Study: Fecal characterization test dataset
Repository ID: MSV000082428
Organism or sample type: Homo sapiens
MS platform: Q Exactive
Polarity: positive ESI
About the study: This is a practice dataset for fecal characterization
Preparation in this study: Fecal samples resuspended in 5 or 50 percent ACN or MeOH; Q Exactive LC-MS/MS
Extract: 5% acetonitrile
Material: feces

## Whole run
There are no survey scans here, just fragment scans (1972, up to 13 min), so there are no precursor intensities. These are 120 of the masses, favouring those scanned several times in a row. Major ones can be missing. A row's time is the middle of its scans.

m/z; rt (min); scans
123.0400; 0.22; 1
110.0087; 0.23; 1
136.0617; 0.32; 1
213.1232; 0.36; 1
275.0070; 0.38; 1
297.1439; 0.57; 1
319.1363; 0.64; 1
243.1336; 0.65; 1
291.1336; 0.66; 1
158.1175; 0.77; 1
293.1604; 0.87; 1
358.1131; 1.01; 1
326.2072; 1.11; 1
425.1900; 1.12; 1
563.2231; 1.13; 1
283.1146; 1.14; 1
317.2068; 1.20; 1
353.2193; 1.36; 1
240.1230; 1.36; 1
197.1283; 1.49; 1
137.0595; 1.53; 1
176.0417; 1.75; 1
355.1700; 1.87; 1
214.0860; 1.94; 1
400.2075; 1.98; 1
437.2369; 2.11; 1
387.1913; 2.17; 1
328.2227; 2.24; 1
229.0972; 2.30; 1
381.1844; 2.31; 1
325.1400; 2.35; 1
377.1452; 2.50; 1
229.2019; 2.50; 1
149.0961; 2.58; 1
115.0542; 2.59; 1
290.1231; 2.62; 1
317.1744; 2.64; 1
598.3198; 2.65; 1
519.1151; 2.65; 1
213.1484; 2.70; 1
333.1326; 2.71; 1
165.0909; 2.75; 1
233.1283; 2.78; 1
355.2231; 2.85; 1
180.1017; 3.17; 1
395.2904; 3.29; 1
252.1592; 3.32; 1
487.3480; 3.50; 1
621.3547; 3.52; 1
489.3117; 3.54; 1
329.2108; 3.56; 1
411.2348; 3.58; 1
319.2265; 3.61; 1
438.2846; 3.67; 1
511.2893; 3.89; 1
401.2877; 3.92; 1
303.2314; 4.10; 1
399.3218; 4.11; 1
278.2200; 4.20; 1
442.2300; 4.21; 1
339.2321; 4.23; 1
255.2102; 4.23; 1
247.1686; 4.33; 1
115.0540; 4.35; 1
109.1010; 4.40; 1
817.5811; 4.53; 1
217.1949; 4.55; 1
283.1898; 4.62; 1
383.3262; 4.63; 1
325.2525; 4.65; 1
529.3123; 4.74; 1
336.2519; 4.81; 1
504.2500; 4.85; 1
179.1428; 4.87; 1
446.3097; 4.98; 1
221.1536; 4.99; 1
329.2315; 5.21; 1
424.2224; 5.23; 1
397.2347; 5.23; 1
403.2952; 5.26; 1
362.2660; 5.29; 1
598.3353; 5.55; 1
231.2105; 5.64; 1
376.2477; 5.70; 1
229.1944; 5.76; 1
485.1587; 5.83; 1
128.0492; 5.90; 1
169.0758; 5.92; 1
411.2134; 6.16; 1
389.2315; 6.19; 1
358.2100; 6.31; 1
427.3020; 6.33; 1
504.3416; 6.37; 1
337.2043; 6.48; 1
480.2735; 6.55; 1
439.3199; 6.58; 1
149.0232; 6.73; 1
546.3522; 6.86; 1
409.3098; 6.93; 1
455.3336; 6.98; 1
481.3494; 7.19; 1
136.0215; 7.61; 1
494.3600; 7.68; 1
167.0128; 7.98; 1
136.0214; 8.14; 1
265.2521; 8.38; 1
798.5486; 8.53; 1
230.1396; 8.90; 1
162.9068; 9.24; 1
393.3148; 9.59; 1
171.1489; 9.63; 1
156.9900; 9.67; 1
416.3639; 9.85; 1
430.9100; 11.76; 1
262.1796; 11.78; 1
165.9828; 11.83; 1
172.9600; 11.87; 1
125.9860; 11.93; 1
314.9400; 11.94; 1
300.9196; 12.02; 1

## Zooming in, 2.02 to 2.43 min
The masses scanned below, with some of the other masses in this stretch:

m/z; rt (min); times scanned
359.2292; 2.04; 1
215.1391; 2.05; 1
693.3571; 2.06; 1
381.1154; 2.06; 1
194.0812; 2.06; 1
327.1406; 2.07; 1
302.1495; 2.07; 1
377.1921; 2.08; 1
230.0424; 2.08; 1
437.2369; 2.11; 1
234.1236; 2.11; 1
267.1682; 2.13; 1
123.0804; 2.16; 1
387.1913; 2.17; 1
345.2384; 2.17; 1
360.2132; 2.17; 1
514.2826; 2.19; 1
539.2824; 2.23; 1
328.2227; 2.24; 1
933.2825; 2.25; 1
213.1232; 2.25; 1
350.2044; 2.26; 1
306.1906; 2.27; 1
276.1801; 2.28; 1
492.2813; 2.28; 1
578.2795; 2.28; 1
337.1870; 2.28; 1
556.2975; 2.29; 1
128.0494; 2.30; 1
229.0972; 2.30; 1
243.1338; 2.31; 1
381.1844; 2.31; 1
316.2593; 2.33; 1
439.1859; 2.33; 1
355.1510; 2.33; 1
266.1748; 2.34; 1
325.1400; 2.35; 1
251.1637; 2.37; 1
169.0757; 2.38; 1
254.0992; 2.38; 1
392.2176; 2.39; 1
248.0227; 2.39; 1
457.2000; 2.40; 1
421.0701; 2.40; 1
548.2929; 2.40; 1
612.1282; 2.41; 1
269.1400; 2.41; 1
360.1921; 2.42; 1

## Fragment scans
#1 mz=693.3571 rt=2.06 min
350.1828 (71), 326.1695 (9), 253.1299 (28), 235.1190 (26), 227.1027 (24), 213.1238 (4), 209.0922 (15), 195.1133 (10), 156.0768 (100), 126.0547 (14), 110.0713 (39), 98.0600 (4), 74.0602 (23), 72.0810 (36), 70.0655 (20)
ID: Best ion formula, uncertain: C31H49N8O10+.
Annotated peaks: 70.0655 C4H8N+; 72.0810 C4H10N+; 74.0602 C3H8NO+; 98.0600 C5H8NO+; 110.0713 C5H8N3+; 126.0547 C6H8NO2+; 156.0768 C6H10N3O2+; 195.1133 C10H15N2O2+; 209.0922 C10H13N2O3+; 213.1238 C10H17N2O3+; 227.1027 C10H15N2O4+; 235.1190 C11H15N4O2+; 253.1299 C11H17N4O3+; 350.1828 C16H24N5O4+

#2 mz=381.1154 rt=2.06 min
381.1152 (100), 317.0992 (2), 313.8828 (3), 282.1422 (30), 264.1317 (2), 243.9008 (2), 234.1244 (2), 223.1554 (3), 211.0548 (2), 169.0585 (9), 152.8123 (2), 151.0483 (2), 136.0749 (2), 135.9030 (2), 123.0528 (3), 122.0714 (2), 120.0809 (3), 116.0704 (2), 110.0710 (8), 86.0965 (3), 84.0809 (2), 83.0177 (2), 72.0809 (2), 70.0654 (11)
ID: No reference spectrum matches. No confident formula. Low-mass fragments fit 122.0714 C6H8N3+, 120.0809 C8H10N+, 116.0704 C5H10NO2+, 110.0710 C5H8N3+, 86.0965 C5H12N+, 84.0809 C5H10N+, 72.0809 C4H10N+, 70.0654 C4H8N+. Often a marker: 110.0710 (histidine immonium), 70.0654 (proline immonium); isomers are possible.

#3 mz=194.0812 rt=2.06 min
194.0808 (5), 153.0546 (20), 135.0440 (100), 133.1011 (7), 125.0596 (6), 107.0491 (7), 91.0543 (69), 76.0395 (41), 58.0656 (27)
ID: [M+H]+ of C10H11NO3, probably Phenylacetylglycine, O=C(O)CNC(=O)Cc1ccccc1. Class: Carboxylic acids and derivatives.
Chance of each structure for C10H11NO3 [M+H]+: Phenylacetylglycine, O=C(O)CNC(=O)Cc1ccccc1: 0.89; something else: 0.11
Annotated peaks: 58.0656 C3H8N+; 76.0395 C2H6NO2+; 91.0543 C7H7+ benzyl/tropylium; 107.0491 C7H7O+ (loss of C3H5NO2); 125.0596 C7H9O2+ (loss of C3H3NO); 135.0440 C8H7O2+ (loss of C2H5NO); 153.0546 C8H9O3+ (loss of C2H3N); 194.0808 precursor

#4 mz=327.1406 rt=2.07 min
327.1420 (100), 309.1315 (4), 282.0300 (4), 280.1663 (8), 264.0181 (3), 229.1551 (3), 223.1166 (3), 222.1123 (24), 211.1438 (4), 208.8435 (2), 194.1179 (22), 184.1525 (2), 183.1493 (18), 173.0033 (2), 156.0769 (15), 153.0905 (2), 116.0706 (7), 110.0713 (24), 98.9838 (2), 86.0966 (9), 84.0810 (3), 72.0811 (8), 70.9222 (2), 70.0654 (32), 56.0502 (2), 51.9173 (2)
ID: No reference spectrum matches. No confident formula. Precursor loses H2O to 309.1315. Low-mass fragments fit 156.0769 C6H10N3O2+, 116.0706 C5H10NO2+, 110.0713 C5H8N3+, 86.0966 C5H12N+, 84.0810 C5H10N+, 72.0811 C4H10N+, 70.0654 C4H8N+. Often a marker: 110.0713 (histidine immonium), 86.0966 (leucine or isoleucine immonium), 70.0654 (proline immonium); isomers are possible.

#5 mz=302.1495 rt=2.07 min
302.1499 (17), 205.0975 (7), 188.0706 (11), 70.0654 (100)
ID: [M+H]+ of C16H19N3O3; a weak lead is prolyltryptophan, O=C(O)C(Cc1c[nH]c2ccccc12)NC(=O)C1CCCN1 or something close to it. Class: Carboxylic acids and derivatives.
Annotated peaks: 70.0654 C4H8N+; 188.0706 C11H10NO2+; 205.0975 C11H13N2O2+ (loss of C5H7NO); 302.1499 precursor

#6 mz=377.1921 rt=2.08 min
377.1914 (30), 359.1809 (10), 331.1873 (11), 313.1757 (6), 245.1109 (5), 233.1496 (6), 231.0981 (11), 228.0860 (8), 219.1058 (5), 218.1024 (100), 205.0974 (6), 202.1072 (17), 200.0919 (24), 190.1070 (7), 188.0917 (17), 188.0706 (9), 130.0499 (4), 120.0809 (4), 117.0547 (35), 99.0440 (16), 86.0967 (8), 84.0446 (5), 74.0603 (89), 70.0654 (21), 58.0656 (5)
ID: Ion C16H29N2O8+, likely [M+H]+ of C16H28N2O8; structure open.
Annotated peaks: 58.0656 C3H8N+; 70.0654 C4H8N+; 74.0603 C3H8NO+; 84.0446 C4H6NO+; 86.0967 C5H12N+; 99.0440 C5H7O2+; 117.0547 C5H9O3+; 120.0809 C8H10N+; 130.0499 C5H8NO3+; 188.0706 C11H10NO2+; 188.0917 C8H14NO4+; 190.1070 C8H16NO4+; 200.0919 C9H14NO4+; 202.1072 C9H16NO4+; 205.0974 C11H13N2O2+; 218.1024 C9H16NO5+; 228.0860 C10H14NO5+; 231.0981 C9H15N2O5+; 233.1496 C10H21N2O4+; 313.1757 C15H25N2O5+ (loss of CH2O2 + H2O); 331.1873 C15H27N2O6+ (loss of CH2O2); 359.1809 C16H27N2O7+ (loss of H2O); 377.1914 precursor

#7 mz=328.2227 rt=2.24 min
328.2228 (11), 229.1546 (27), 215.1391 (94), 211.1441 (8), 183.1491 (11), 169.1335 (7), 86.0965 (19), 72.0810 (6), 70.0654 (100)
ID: Ion C16H30N3O4+, likely [M+H]+ of C16H29N3O4; structure open. Class: Carboxylic acids and derivatives.
Chance of each structure for C16H29N3O4 [M+H]+: Ile-Pro-Val, CCC(C)C(N)C(=O)N1CCCC1C(=O)NC(C(=O)O)C(C)C: 0.28; Leu-Pro-Val, CC(C)CC(N)C(=O)N1CCCC1C(=O)NC(C(=O)O)C(C)C: 0.10; CCC(C)C(NC(=O)C1CCCN1C(=O)C(N)C(C)C)C(=O)O: 0.03; something else: 0.59
Annotated peaks: 70.0654 C4H8N+; 72.0810 C4H10N+; 86.0965 C5H12N+; 169.1335 C9H17N2O+; 183.1491 C10H19N2O+; 211.1441 C11H19N2O2+; 215.1391 C10H19N2O3+; 229.1546 C11H21N2O3+ (loss of C5H9NO); 328.2228 precursor

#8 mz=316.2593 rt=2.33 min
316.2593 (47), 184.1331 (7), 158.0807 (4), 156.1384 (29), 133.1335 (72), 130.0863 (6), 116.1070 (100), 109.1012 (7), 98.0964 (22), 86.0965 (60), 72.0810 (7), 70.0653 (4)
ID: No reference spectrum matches. Ranked ion formulas (unconfirmed): C16H34N3O3+ 0.88. The first would be C16H33N3O3 as [M+H]+. Under C16H34N3O3+: assigned ions: 184.1331 C10H18NO2+, 158.0807 C7H12NO3+, 156.1384 C9H18NO+, 133.1335 C6H17N2O+, 130.0863 C6H12NO2+, 116.1070 C6H14NO+, 109.1012 C8H13+, 98.0964 C6H12N+, 86.0965 C5H12N+, 72.0810 C4H10N+, 70.0653 C4H8N+.

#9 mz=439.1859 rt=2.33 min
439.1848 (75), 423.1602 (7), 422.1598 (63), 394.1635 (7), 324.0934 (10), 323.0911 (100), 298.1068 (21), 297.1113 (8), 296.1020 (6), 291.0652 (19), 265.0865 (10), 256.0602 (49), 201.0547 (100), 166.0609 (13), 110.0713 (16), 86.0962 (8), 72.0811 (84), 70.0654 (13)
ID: Ion C24H27N2O6+, likely [M+H]+ of C24H26N2O6; structure open.
Annotated peaks: 70.0654 C4H8N+; 72.0811 C4H10N+; 86.0962 C5H12N+; 201.0547 C12H9O3+; 256.0602 C14H10NO4+; 265.0865 C17H13O3+; 291.0652 C18H11O4+; 297.1113 C18H17O4+; 298.1068 C17H16NO4+; 323.0911 C19H15O5+; 394.1635 C23H24NO5+ (loss of CH3NO); 422.1598 C24H24NO6+ (loss of NH3); 439.1848 precursor

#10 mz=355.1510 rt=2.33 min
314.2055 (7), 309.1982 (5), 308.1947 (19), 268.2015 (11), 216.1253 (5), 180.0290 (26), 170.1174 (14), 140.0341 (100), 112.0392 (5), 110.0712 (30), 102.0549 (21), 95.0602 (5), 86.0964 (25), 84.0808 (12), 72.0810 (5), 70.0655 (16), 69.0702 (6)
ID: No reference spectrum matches. No confident formula. Low-mass fragments fit 170.1174 C9H16NO2+, 140.0341 C6H6NO3+, 112.0392 C5H6NO2+, 110.0712 C5H8N3+, 102.0549 C4H8NO2+, 86.0964 C5H12N+, 84.0808 C5H10N+, 70.0655 C4H8N+, 69.0702 C5H9+. Often a marker: 110.0712 (histidine immonium), 86.0964 (leucine or isoleucine immonium), 70.0655 (proline immonium); isomers are possible.

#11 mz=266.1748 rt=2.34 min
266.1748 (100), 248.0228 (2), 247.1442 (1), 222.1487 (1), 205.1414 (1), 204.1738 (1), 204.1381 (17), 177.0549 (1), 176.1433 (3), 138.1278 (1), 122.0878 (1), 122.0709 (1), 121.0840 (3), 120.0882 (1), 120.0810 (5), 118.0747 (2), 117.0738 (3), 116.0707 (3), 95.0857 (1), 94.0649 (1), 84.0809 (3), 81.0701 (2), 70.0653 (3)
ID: Best ion formula, uncertain: C15H24NO3+.
Annotated peaks: 70.0653 C4H8N+; 81.0701 C6H9+; 84.0809 C5H10N+; 94.0649 C6H8N+; 95.0857 C7H11+; 116.0707 C5H10NO2+; 120.0810 C8H10N+; 138.1278 C9H16N+; 176.1433 C12H18N+ (loss of C3H6O3); 204.1381 C13H18NO+ (loss of C2H6O2); 204.1738 C14H22N+ (loss of CH2O3); 222.1487 C13H20NO2+ (loss of C2H4O); 266.1748 precursor

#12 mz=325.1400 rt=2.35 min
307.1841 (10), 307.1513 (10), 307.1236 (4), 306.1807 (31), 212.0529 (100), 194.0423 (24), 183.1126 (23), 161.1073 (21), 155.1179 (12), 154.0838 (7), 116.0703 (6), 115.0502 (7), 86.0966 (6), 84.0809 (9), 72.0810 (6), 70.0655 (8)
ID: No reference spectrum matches. No confident formula. Low-mass fragments fit 161.1073 C10H13N2+, 155.1179 C8H15N2O+, 116.0703 C5H10NO2+, 115.0502 C4H7N2O2+, 86.0966 C5H12N+, 84.0809 C5H10N+, 72.0810 C4H10N+, 70.0655 C4H8N+.

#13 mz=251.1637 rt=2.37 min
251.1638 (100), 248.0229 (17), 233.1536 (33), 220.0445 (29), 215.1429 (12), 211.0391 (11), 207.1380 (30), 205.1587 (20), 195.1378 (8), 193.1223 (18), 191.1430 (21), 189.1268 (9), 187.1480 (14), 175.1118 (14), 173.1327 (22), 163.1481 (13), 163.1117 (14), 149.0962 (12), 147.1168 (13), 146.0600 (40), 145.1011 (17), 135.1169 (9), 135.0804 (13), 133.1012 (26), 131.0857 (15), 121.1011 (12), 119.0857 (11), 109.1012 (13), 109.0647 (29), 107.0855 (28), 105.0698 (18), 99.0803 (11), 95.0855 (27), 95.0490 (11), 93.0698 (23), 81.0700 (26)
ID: Composition C15H23O3+; not identified further.
Annotated peaks: 81.0700 C6H9+; 93.0698 C7H9+; 95.0490 C6H7O+; 95.0855 C7H11+; 99.0803 C6H11O+; 105.0698 C8H9+; 107.0855 C8H11+; 109.0647 C7H9O+; 109.1012 C8H13+; 119.0857 C9H11+; 121.1011 C9H13+; 131.0857 C10H11+; 133.1012 C10H13+; 135.0804 C9H11O+; 135.1169 C10H15+; 145.1011 C11H13+; 147.1168 C11H15+; 149.0962 C10H13O+; 163.1117 C11H15O+ (loss of C4H8O2); 163.1481 C12H19+ (loss of C3H4O3); 173.1327 C13H17+ (loss of C2H6O3); 175.1118 C12H15O+ (loss of C3H8O2); 187.1480 C14H19+ (loss of CH2O2 + H2O); 189.1268 C13H17O+ (loss of C2H6O2); 191.1430 C13H19O+ (loss of C2H4O2); 193.1223 C12H17O2+ (loss of C3H6O); 195.1378 C12H19O2+ (loss of C3H4O); 205.1587 C14H21O+ (loss of CH2O2); 207.1380 C13H19O2+ (loss of C2H4O); 215.1429 C15H19O+ (loss of 2 H2O); 233.1536 C15H21O2+ (loss of H2O); 251.1638 precursor

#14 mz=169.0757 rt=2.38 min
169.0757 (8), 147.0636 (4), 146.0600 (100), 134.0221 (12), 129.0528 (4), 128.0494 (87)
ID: Reads as calcium adduct ion (CaC5H13N4+).

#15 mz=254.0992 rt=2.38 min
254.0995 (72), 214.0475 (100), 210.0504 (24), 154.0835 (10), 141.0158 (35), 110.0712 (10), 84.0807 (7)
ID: Best ion formula, uncertain: C10H17NNaO5+. Another ion of the same compound would help confirm this.

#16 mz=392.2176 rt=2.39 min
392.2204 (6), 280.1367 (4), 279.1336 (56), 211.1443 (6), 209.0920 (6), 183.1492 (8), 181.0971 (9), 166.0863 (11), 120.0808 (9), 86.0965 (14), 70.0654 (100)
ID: [M+H]+ of C20H29N3O5; a weak lead is Ile-Pro-Tyr, CCC(C)C(N)C(=O)N1CCCC1C(=O)NC(Cc1ccc(O)cc1)C(=O)O or something close to it. Class: Carboxylic acids and derivatives.
Chance of each structure for C20H29N3O5 [M+H]+: Ile-Pro-Tyr, CCC(C)C(N)C(=O)N1CCCC1C(=O)NC(Cc1ccc(O)cc1)C(=O)O: 0.29; Leu-Pro-Tyr, CC(C)CC(N)C(=O)N1CCCC1C(=O)NC(Cc1ccc(O)cc1)C(=O)O: 0.15; something else: 0.56
Annotated peaks: 70.0654 C4H8N+; 86.0965 C5H12N+; 120.0808 C8H10N+; 166.0863 C9H12NO2+; 181.0971 C9H13N2O2+; 183.1492 C10H19N2O+; 209.0920 C10H13N2O3+; 211.1443 C11H19N2O2+; 279.1336 C14H19N2O4+; 392.2204 precursor

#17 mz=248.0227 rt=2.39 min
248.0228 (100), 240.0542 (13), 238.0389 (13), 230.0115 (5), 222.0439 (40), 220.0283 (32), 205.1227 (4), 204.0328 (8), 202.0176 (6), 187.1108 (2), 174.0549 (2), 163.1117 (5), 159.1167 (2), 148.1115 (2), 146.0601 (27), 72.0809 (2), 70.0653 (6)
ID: Reads as calcium adduct ion (CaC10H10NO4+).

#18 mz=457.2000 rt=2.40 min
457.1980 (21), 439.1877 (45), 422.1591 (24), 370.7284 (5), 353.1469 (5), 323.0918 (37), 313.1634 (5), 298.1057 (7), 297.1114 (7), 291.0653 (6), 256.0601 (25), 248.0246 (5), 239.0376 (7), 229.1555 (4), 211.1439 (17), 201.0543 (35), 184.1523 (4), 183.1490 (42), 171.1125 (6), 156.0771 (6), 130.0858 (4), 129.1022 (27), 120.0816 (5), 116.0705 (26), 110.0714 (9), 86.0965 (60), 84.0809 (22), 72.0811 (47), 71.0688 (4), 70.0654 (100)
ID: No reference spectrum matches. Ranked ion formulas (unconfirmed): C21H33N2O7S+ 0.73. The first would be C21H32N2O7S as [M+H]+. Under C21H33N2O7S+: assigned product ions: 439.1877 C21H31N2O6S+, 323.0918 C11H19N2O7S+, 313.1634 C16H25O6+, 291.0653 C10H15N2O6S+, 239.0376 C11H11O4S+, 229.1555 C11H21N2O3+, 211.1439 C11H19N2O2+, 183.1490 C10H19N2O+, 171.1125 C8H15N2O2+, 130.0858 C6H12NO2+, 129.1022 C6H13N2O+, 120.0816 C8H10N+, 116.0705 C5H10NO2+, 86.0965 C5H12N+, 84.0809 C5H10N+, 72.0811 C4H10N+, 70.0654 C4H8N+.

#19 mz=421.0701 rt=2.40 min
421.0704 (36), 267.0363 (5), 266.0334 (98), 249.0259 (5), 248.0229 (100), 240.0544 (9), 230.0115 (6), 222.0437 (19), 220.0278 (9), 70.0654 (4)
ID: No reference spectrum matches. Ranked ion formulas (unconfirmed): C18H17N2O8S+ 0.40.

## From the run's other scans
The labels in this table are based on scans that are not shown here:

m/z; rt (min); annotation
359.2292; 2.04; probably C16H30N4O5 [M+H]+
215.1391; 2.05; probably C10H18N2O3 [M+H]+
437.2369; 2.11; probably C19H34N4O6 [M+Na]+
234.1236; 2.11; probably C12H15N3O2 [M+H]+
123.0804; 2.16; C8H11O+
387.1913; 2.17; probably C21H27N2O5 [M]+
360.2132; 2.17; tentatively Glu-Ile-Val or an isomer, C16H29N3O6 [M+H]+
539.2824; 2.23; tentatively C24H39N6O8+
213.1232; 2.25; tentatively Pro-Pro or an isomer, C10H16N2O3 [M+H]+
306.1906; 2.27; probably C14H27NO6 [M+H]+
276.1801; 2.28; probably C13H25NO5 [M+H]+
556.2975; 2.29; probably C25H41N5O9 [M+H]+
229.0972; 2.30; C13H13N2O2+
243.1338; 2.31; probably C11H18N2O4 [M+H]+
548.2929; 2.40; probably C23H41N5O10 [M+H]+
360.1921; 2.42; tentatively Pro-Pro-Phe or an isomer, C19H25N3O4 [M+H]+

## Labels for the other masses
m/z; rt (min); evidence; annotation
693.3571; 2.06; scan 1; tentatively C31H49N8O10+
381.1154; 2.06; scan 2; not assigned
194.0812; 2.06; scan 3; likely Phenylacetylglycine, C10H11NO3 [M+H]+
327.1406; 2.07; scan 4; not assigned
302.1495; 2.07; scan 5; tentatively prolyltryptophan or an isomer, C16H19N3O3 [M+H]+
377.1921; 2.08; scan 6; probably C16H28N2O8 [M+H]+
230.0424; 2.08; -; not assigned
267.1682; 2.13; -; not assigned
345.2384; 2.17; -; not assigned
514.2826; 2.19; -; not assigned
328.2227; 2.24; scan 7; probably C16H29N3O4 [M+H]+
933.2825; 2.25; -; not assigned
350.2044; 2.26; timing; probably [M+Na]+ of the molecule that gives 328.2227 (C16H29N3O4)
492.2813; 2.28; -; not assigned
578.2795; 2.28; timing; probably [M+Na]+ of the molecule that gives 556.2975 (C25H41N5O9)
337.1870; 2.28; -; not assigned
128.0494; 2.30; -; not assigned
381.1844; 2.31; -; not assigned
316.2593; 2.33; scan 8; not assigned
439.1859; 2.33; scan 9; probably C24H26N2O6 [M+H]+
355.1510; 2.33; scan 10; not assigned
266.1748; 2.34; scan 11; tentatively C15H24NO3+
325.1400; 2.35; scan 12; not assigned
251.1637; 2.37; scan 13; C15H23O3+
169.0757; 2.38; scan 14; probably a calcium adduct ion
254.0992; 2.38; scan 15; tentatively C10H17NNaO5+
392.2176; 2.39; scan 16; tentatively Ile-Pro-Tyr or an isomer, C20H29N3O5 [M+H]+
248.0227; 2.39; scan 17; probably a calcium adduct ion
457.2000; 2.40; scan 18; not assigned
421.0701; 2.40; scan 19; not assigned
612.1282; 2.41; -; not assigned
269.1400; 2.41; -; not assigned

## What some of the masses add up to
- At 2.24 min, 2 masses probably come from one molecule, C16H29N3O4: 328.2227 [M+H]+ and 350.2044 [M+Na]+.
- At 2.29 min, 2 masses probably come from one molecule, C25H41N5O9: 556.2975 [M+H]+ and 578.2795 [M+Na]+.